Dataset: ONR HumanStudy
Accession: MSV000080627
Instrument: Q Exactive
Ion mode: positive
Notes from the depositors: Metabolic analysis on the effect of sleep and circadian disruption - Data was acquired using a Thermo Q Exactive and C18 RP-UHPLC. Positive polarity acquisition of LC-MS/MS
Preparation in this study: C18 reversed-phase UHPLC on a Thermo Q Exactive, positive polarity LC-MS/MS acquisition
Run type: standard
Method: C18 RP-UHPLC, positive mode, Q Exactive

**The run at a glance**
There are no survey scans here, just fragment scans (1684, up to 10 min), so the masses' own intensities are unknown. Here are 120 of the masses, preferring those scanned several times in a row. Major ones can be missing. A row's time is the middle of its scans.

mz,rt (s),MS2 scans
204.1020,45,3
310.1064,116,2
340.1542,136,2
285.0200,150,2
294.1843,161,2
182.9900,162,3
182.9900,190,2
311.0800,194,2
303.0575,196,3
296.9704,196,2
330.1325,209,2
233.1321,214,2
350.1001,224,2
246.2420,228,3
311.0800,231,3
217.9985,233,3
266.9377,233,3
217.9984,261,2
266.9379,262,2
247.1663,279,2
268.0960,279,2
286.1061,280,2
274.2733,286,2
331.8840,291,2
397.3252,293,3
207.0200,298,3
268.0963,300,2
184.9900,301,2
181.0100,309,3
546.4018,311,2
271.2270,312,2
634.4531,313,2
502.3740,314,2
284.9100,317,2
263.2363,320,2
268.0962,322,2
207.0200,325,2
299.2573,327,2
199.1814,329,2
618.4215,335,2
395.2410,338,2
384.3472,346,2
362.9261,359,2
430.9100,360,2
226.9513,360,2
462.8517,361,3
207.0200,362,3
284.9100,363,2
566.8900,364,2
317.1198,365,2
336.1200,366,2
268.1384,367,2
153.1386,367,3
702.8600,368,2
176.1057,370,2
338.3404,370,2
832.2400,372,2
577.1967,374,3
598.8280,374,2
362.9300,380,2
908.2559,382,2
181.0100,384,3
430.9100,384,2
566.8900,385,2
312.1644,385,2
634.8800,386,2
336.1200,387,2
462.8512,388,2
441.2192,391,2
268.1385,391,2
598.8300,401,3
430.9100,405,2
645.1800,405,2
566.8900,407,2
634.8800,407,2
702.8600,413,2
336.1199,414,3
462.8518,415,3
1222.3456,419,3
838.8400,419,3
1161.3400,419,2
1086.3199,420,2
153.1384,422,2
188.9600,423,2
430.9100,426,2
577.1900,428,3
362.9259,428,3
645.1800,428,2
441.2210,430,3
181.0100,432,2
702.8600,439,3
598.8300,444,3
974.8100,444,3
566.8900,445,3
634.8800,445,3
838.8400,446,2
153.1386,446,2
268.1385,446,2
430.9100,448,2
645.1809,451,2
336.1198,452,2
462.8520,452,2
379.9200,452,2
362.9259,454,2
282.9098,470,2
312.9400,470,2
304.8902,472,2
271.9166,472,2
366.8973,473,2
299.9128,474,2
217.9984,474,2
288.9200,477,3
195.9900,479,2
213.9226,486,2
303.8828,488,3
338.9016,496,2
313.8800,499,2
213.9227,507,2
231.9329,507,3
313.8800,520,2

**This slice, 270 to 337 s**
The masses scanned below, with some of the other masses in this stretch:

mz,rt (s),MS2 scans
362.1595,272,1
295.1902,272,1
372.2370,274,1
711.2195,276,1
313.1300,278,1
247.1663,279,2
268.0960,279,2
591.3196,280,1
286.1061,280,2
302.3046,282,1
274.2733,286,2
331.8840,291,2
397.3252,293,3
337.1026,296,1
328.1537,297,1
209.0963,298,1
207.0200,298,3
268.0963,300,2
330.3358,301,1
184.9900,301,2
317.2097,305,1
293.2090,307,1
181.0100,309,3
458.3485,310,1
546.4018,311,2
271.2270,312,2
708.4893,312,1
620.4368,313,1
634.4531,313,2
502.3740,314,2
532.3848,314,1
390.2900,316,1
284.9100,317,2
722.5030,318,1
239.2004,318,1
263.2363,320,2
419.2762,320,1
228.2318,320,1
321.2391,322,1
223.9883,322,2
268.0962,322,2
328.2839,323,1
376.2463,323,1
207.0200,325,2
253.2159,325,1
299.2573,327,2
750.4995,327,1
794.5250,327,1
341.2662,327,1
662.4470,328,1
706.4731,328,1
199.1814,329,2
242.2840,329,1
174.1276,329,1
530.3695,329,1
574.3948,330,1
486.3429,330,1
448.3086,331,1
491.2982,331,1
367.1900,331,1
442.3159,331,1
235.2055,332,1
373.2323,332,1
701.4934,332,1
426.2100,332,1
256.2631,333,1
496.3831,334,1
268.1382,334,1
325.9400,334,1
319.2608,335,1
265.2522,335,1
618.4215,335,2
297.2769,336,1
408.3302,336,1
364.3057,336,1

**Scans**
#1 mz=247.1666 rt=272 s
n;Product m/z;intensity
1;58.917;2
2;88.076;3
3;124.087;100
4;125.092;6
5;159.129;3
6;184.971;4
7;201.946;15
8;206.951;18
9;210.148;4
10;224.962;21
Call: Best ion formula, uncertain: C12H19N6+. This scan alone may not settle the call. Confidence 0.77.
Peak formulas, by exact mass:
  124.087 = C6H10N3+ (loss of C6H9N3)

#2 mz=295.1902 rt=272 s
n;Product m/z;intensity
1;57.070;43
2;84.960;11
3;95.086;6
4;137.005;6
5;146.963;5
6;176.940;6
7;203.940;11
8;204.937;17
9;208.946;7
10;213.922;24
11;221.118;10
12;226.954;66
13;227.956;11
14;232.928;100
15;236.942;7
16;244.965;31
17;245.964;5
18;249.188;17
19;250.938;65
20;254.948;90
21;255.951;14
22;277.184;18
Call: Best ion formula, uncertain: C17H27O4+. This scan alone may not settle the call. Some main peaks are unassigned, so the spectrum may be mixed.

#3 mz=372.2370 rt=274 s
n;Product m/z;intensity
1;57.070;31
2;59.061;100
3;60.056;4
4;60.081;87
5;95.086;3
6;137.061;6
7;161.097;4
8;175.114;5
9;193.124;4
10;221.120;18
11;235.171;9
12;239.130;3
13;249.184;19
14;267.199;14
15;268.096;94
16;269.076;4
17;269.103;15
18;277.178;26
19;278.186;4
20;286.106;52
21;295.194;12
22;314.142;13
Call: The ion is C19H34NO6+. This scan alone may not settle the call. Some main peaks are unassigned, so the spectrum may be mixed.

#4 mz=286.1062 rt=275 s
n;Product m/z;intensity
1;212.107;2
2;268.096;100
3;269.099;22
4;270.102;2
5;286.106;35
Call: [M+H]+ of C16H15NO4, probably Coumarin 343, O=C(O)c1cc2cc3c4c(c2oc1=O)CCCN4CCC3. Confidence 0.82. Class: Coumarins and derivatives.
Possible structures for C16H15NO4 [M+H]+ (probability):
  0.82 Coumarin 343, O=C(O)c1cc2cc3c4c(c2oc1=O)CCCN4CCC3
  0.18 something else
Peak formulas, by exact mass:
  268.096 = C16H14NO3+ (loss of H2O)
  286.106 = precursor

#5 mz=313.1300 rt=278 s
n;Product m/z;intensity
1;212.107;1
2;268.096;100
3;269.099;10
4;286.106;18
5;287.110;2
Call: Ranked ion formulas (unconfirmed): C16H17N4O3+ 0.12.

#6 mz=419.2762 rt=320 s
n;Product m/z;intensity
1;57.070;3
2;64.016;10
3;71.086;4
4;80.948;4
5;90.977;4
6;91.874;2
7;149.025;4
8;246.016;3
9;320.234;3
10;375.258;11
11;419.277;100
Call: Best ion formula, uncertain: C23H40NaO5+. This ion alone may not settle the call.

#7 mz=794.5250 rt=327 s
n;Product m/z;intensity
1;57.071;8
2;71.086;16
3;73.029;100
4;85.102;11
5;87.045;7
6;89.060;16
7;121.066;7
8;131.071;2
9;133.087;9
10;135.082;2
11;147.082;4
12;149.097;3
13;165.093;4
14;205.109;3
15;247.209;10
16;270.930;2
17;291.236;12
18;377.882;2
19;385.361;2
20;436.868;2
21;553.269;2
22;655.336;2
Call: Likely formula C40H72O14 ([M+NH4]+, ion C40H76NO14+). Confidence 0.80.
Possible structures for C40H72O14 [M+NH4]+ (probability):
  0.12 CCCCCCCCCc1ccc(OCCOCCOCCOCCOCCOCCOCCOCCOCCOCCOCCOCC(=O)OC)cc1
  0.10 CCCCCCCCCc1ccc(OCCOCCOCCOCCOCCOCCOCCOCCOCCOCCOCCOCCC(=O)O)cc1
  0.06 CCCCCCCCCc1ccc(OCCOCCOCCOCCOCCOCCOCCOCCOCCOCCOCCOCCOC=O)cc1 (in silico)
  0.72 something else
Peak formulas, by exact mass:
  57.071 = C4H9+
  71.086 = C5H11+
  73.029 = C3H5O2+
  85.102 = C6H13+
  87.045 = C4H7O2+
  89.060 = C4H9O2+

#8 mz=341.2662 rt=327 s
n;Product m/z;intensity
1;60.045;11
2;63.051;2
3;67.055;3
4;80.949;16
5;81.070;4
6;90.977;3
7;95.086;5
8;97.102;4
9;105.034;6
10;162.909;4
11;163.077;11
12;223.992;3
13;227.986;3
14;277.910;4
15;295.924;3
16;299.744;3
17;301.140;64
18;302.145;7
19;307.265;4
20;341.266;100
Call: The ion is C18H38NaO4+. This ion alone may not settle the call. Some main peaks are unassigned, so the spectrum may be mixed.

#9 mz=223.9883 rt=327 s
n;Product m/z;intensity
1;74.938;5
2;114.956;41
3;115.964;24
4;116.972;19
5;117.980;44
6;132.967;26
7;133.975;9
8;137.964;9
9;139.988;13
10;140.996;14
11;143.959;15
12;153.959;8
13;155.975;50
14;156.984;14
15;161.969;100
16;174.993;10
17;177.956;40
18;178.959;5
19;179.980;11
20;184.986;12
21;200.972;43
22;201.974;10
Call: Reads as inorganic or metal-containing ion. Confidence 0.80.

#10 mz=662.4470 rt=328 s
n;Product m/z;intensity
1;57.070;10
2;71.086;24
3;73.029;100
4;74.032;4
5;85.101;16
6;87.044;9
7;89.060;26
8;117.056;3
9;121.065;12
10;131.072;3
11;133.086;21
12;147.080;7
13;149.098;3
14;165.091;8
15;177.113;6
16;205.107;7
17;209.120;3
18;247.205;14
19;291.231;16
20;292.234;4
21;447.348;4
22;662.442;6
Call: Likely formula C34H60O11 ([M+NH4]+, ion C34H64NO11+). Confidence 0.89. Class: Benzene and substituted derivatives.
Possible structures for C34H60O11 [M+NH4]+ (probability):
  0.14 CCCCCCCCCc1ccc(OCCOCCOCCOCCOCCOCCOCCOCCOCCOC=O)cc1 (in silico)
  0.13 CCCCCCCCCc1ccc(OCCOCCOCCOCCOCCOCCOCCOCCOCCC(=O)O)cc1
  0.05 CCCCCCCCCc1ccc(OCCOCCOCCOCCOCCOCCOCCOCCOCC(=O)OC)cc1
  0.68 something else
Peak formulas, by exact mass:
  57.070 = C4H9+
  71.086 = C5H11+
  73.029 = C3H5O2+
  85.101 = C6H13+
  87.044 = C4H7O2+
  89.060 = C4H9O2+
  121.065 = C8H9O+
  133.086 = C6H13O3+
  147.080 = C10H11O+
  165.091 = C10H13O2+
  177.113 = C8H17O4+
  205.107 = C9H17O5+
  247.205 = C17H27O+
  291.231 = C19H31O2+
  662.442 = precursor

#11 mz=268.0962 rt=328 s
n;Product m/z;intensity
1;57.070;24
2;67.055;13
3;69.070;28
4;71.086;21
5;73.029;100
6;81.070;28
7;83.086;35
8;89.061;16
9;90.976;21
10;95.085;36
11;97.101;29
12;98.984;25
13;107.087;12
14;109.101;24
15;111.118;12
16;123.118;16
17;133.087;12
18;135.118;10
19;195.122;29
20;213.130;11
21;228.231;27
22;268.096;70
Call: Best ion formula, uncertain: C16H14NO3+. The call may need more than this one scan.

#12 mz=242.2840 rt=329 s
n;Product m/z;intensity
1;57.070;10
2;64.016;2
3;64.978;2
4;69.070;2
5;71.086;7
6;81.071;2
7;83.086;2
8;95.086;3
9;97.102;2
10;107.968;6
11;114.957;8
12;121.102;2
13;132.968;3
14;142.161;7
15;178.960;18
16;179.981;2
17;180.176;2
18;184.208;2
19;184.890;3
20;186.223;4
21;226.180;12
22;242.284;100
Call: Best ion formula, uncertain: C16H36N+.

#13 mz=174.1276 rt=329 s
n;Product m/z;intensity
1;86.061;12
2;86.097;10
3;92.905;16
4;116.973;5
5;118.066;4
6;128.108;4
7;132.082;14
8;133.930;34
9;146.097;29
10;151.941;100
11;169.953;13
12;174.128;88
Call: Best ion formula, uncertain: C12H16N+. Some main peaks are unassigned, so the spectrum may be mixed.

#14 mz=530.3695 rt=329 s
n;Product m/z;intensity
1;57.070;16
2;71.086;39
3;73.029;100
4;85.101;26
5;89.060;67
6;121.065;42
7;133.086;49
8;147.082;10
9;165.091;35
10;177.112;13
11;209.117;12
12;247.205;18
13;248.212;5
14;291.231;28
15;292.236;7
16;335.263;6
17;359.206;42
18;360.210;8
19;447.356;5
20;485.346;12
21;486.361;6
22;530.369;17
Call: [M+NH4]+ of C28H48O8; a weak lead is CCCCCCCCc1ccc(OCCOCCOCCOCCOCCOCCOCC=O)cc1 or something close to it. Confidence 0.51.
Peak formulas, by exact mass:
  57.070 = C4H9+
  71.086 = C5H11+
  73.029 = C3H5O2+
  85.101 = C6H13+
  121.065 = C8H9O+
  165.091 = C10H13O2+
  209.117 = C12H17O3+
  247.205 = C17H27O+
  291.231 = C19H31O2+
  359.206 = C18H31O7+ (loss of C10H21NO)
  485.346 = C27H49O7+ (loss of CH3NO)
  530.369 = precursor

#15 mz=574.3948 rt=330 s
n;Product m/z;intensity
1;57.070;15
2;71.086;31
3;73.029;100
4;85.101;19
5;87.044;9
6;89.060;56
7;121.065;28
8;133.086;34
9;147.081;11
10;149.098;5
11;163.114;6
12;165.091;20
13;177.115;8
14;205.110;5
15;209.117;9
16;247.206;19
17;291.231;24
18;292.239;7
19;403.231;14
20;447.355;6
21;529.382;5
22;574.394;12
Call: [M+NH4]+ of C30H52O9; a weak lead is CCCCCCCCCc1ccc(OCCOCCOCCOCCOCCOCCOCCC(=O)O)cc1 or something close to it. Confidence 0.52.
Possible structures for C30H52O9 [M+NH4]+ (probability):
  0.21 CCCCCCCCCc1ccc(OCCOCCOCCOCCOCCOCCOCCC(=O)O)cc1
  0.05 CCCCCCCCCc1ccc(OCCOCCOCCOCCOCCOCCOCCOC=O)cc1 (in silico)
  0.74 something else
Peak formulas, by exact mass:
  57.070 = C4H9+
  71.086 = C5H11+
  73.029 = C3H5O2+
  85.101 = C6H13+
  87.044 = C4H7O2+
  89.060 = C4H9O2+
  121.065 = C8H9O+
  133.086 = C6H13O3+
  147.081 = C10H11O+
  165.091 = C10H13O2+
  209.117 = C12H17O3+
  247.206 = C17H27O+
  291.231 = C19H31O2+
  403.231 = C20H35O8+ (loss of C10H21NO)
  574.394 = precursor

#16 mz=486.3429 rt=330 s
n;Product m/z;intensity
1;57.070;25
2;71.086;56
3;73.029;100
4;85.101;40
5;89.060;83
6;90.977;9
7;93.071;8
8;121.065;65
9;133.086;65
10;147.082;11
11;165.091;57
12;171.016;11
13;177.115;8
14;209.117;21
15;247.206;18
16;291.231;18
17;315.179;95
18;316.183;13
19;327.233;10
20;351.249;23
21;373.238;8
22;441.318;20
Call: Likely formula C26H44O7 ([M+NH4]+, ion C26H48NO7+). Confidence 0.80.
Peak formulas, by exact mass:
  57.070 = C4H9+
  71.086 = C5H11+
  73.029 = C3H5O2+
  85.101 = C6H13+
  93.071 = C7H9+
  121.065 = C8H9O+
  165.091 = C10H13O2+
  171.016 = C6H5NO5+•
  209.117 = C12H17O3+
  247.206 = C17H27O+
  291.231 = C19H31O2+ (loss of C7H17NO5)
  315.179 = C16H27O6+ (loss of C10H21NO)
  373.238 = C23H33O4+

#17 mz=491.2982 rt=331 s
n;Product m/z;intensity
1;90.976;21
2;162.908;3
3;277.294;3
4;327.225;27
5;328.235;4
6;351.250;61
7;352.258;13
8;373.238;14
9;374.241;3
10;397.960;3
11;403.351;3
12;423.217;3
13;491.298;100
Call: Elutes with scan 16, and the two masses fit one molecule, C26H44O7, as [M+NH4]+ there and [M+Na]+ here. That would make the ion C26H44NaO7+.
Peak formulas, by exact mass:
  351.250 = C19H36NaO4+ (loss of C7H8O3)
  373.238 = C23H33O4+
  491.298 = precursor

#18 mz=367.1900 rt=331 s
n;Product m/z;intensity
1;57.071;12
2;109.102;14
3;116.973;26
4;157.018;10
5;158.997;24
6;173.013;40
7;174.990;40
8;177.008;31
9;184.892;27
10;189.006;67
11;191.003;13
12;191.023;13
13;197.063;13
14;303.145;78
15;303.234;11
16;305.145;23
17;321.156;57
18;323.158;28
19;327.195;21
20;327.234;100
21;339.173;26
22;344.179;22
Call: No confident match or formula.

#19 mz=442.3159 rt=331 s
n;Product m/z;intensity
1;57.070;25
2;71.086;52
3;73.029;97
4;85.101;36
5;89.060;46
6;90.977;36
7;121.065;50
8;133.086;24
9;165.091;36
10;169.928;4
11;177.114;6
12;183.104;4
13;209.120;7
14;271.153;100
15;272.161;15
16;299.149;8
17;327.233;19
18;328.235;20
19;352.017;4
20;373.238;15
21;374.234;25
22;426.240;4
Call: Likely formula C24H40O6 ([M+NH4]+, ion C24H44NO6+). Confidence 0.86.
Peak formulas, by exact mass:
  57.070 = C4H9+
  71.086 = C5H11+
  73.029 = C3H5O2+
  85.101 = C6H13+
  121.065 = C8H9O+
  165.091 = C10H13O2+
  271.153 = C14H23O5+ (loss of C10H21NO)
  299.149 = C15H23O6+ (loss of C9H21N)
  327.233 = C22H31O2+

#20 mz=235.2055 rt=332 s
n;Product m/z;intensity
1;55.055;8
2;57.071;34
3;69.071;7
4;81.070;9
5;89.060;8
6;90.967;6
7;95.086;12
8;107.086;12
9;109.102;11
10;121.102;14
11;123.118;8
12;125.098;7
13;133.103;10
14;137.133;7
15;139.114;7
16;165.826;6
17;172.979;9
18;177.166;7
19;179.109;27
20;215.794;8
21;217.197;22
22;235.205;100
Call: Best ion formula, uncertain: C16H27O+.

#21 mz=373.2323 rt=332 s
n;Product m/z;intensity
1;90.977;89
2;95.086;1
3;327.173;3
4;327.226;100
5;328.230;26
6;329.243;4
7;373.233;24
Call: Losses from the precursor: CH2O2 to 327.226. Ranked ion formulas (unconfirmed): C20H38O2PS+ 0.33.

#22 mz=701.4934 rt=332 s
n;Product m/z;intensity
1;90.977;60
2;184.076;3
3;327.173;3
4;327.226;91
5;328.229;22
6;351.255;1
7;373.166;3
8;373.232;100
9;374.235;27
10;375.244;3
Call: Best ion formula, uncertain: C37H69N2O10+. This ion alone may not settle the call. Confidence 0.55.
Peak formulas, by exact mass:
  327.226 = C17H31N2O4+
  373.232 = C18H33N2O6+

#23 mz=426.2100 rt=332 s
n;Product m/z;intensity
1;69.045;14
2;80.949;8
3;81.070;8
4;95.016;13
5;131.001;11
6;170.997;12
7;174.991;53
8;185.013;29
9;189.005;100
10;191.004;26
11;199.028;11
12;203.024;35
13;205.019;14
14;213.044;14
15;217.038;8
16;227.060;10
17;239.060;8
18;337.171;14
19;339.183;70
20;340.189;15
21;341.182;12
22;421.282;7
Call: Unassigned.

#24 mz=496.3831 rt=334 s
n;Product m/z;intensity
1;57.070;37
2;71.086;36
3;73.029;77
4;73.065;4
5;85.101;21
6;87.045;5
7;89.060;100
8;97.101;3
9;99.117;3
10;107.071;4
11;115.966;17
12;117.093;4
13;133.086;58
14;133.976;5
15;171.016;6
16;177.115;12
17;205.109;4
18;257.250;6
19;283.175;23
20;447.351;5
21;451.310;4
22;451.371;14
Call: Likely formula C25H50O8 ([M+NH4]+, ion C25H54NO8+). Confidence 0.91. Class: Carboxylic acids and derivatives.
Possible structures for C25H50O8 [M+NH4]+ (probability):
  0.18 CCCCCCCCCCCCOCCOCCOCCOCCOCCOCCOC=O (in silico)
  0.82 something else
Peak formulas, by exact mass:
  57.070 = C4H9+
  71.086 = C5H11+
  73.029 = C3H5O2+
  73.065 = C4H9O+
  85.101 = C6H13+
  87.045 = C4H7O2+
  89.060 = C4H9O2+
  133.086 = C6H13O3+
  177.115 = C11H15NO+•
  283.175 = C12H27O7+

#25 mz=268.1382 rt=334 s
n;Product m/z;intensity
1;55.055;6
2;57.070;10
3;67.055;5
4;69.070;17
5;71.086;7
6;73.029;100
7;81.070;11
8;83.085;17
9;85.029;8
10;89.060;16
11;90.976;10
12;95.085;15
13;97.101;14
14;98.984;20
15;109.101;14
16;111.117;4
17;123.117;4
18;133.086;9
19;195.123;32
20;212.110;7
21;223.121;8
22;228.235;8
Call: Best ion formula, uncertain: C10H22NO7+. Confidence 0.59.
Possible structures for C10H18O7 [M+NH4]+ (probability):
  0.11 2-[2-[2-(2-formyloxyethoxy)ethoxy]ethoxy]ethyl formate, O=COCCOCCOCCOCCOC=O
  0.89 something else
Peak formulas, by exact mass:
  55.055 = C4H7+
  57.070 = C4H9+
  67.055 = C5H7+
  69.070 = C5H9+ (loss of C5H13NO7)
  71.086 = C5H11+ (loss of C5H11NO7)
  73.029 = C3H5O2+ (loss of C7H17NO5)
  81.070 = C6H9+
  83.085 = C6H11+ (loss of C4H11NO7)
  85.029 = C4H5O2+
  89.060 = C4H9O2+ (loss of C6H13NO5)
  95.085 = C7H11+
  97.101 = C7H13+ (loss of C3H9NO7)
  109.101 = C8H13+
  111.117 = C8H15+ (loss of C2H7NO7)
  123.117 = C9H15+
  133.086 = C6H13O3+ (loss of C4H9NO4)
  195.123 = C8H19O5+ (loss of C2H3NO2)

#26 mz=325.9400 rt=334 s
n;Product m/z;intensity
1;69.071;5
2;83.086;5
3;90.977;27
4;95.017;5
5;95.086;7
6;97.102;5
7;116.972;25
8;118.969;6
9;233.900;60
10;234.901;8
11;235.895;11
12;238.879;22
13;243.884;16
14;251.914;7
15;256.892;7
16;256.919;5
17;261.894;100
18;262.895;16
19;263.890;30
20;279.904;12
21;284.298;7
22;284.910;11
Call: Reads as inorganic or metal-containing ion. Confidence 0.80.

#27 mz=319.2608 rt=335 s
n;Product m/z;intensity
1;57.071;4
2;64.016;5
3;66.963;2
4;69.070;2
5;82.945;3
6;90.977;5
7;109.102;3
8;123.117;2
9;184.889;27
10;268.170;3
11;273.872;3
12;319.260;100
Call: The ion is C19H36NaO2+. This ion alone may not settle the call.

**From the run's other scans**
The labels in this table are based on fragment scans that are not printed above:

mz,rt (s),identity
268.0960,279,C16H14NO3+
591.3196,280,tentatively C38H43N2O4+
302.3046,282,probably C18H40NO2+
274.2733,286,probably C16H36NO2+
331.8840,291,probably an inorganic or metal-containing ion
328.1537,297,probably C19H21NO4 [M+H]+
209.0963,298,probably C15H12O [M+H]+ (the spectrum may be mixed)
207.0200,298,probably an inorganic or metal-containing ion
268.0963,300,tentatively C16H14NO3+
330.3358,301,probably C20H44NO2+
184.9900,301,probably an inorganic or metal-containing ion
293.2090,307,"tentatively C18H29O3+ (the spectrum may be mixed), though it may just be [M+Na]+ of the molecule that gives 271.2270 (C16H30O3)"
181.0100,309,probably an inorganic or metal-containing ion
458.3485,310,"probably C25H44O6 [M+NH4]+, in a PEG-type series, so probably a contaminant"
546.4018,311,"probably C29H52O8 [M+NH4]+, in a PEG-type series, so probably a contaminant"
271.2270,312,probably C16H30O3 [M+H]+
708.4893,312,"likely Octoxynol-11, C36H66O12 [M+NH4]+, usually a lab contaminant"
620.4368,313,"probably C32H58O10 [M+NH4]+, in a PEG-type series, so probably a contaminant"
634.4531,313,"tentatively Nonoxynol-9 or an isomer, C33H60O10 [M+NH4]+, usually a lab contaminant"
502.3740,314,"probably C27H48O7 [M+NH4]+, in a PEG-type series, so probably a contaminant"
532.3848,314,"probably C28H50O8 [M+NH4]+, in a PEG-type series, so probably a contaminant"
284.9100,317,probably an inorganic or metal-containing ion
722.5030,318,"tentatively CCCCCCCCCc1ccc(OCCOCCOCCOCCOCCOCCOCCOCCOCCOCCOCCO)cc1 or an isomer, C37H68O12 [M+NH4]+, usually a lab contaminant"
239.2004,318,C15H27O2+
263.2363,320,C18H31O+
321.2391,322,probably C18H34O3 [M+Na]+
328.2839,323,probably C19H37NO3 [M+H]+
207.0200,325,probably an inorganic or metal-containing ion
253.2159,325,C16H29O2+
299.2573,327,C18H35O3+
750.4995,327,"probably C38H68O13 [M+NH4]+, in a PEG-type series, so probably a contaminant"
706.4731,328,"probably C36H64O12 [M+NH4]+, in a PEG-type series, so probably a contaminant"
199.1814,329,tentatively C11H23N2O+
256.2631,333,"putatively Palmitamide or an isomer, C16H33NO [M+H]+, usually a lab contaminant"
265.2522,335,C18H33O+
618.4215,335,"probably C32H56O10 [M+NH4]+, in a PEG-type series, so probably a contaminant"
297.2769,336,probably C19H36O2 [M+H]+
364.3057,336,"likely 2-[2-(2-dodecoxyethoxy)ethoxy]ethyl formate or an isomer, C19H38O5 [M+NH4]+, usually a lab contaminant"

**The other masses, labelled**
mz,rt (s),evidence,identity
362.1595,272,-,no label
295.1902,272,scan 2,tentatively C17H27O4+ (the spectrum may be mixed)
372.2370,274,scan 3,probably C19H34NO6+ (the spectrum may be mixed)
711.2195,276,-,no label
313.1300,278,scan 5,no label
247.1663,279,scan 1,tentatively C12H19N6+
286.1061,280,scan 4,"likely Coumarin 343, C16H15NO4 [M+H]+, usually a lab contaminant"
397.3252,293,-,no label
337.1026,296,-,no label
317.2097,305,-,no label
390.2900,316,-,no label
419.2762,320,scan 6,tentatively C23H40NaO5+
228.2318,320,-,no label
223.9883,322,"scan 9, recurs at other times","probably an inorganic or metal-containing ion (perhaps background, or a peak's tail)"
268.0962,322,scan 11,tentatively C16H14NO3+
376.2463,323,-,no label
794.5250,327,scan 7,"probably C40H72O14 [M+NH4]+, in a PEG-type series, so probably a contaminant"
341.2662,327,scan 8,probably C18H38NaO4+ (the spectrum may be mixed)
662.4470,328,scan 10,"probably C34H60O11 [M+NH4]+, in a PEG-type series, so probably a contaminant"
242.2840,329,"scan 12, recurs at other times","tentatively C16H36N+ (perhaps background, or a peak's tail)"
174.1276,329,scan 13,tentatively C12H16N+ (the spectrum may be mixed)
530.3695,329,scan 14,"tentatively CCCCCCCCc1ccc(OCCOCCOCCOCCOCCOCCOCC=O)cc1 or an isomer, C28H48O8 [M+NH4]+, usually a lab contaminant"
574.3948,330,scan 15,"tentatively CCCCCCCCCc1ccc(OCCOCCOCCOCCOCCOCCOCCC(=O)O)cc1 or an isomer, C30H52O9 [M+NH4]+, usually a lab contaminant"
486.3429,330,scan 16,"probably C26H44O7 [M+NH4]+, in a PEG-type series, so probably a contaminant"
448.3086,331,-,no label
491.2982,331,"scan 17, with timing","probably [M+Na]+ of the molecule that gives 486.3429 (C26H44O7), in a PEG-type series, so probably a contaminant"
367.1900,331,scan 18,no label
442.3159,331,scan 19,"probably C24H40O6 [M+NH4]+, in a PEG-type series, so probably a contaminant"
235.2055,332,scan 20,tentatively C16H27O+
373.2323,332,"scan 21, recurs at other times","no label (perhaps background, or a peak's tail)"
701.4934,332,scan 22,tentatively C37H69N2O10+
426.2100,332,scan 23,no label
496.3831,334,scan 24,probably C25H50O8 [M+NH4]+
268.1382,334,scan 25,tentatively C10H22NO7+
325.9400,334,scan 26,probably an inorganic or metal-containing ion
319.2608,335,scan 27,probably C19H36NaO2+
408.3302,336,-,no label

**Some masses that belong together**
- At 330 s, 2 masses probably come from one molecule, C26H44O7, in a PEG-type series, so probably a contaminant: 486.3429 [M+NH4]+ and 491.2982 [M+Na]+.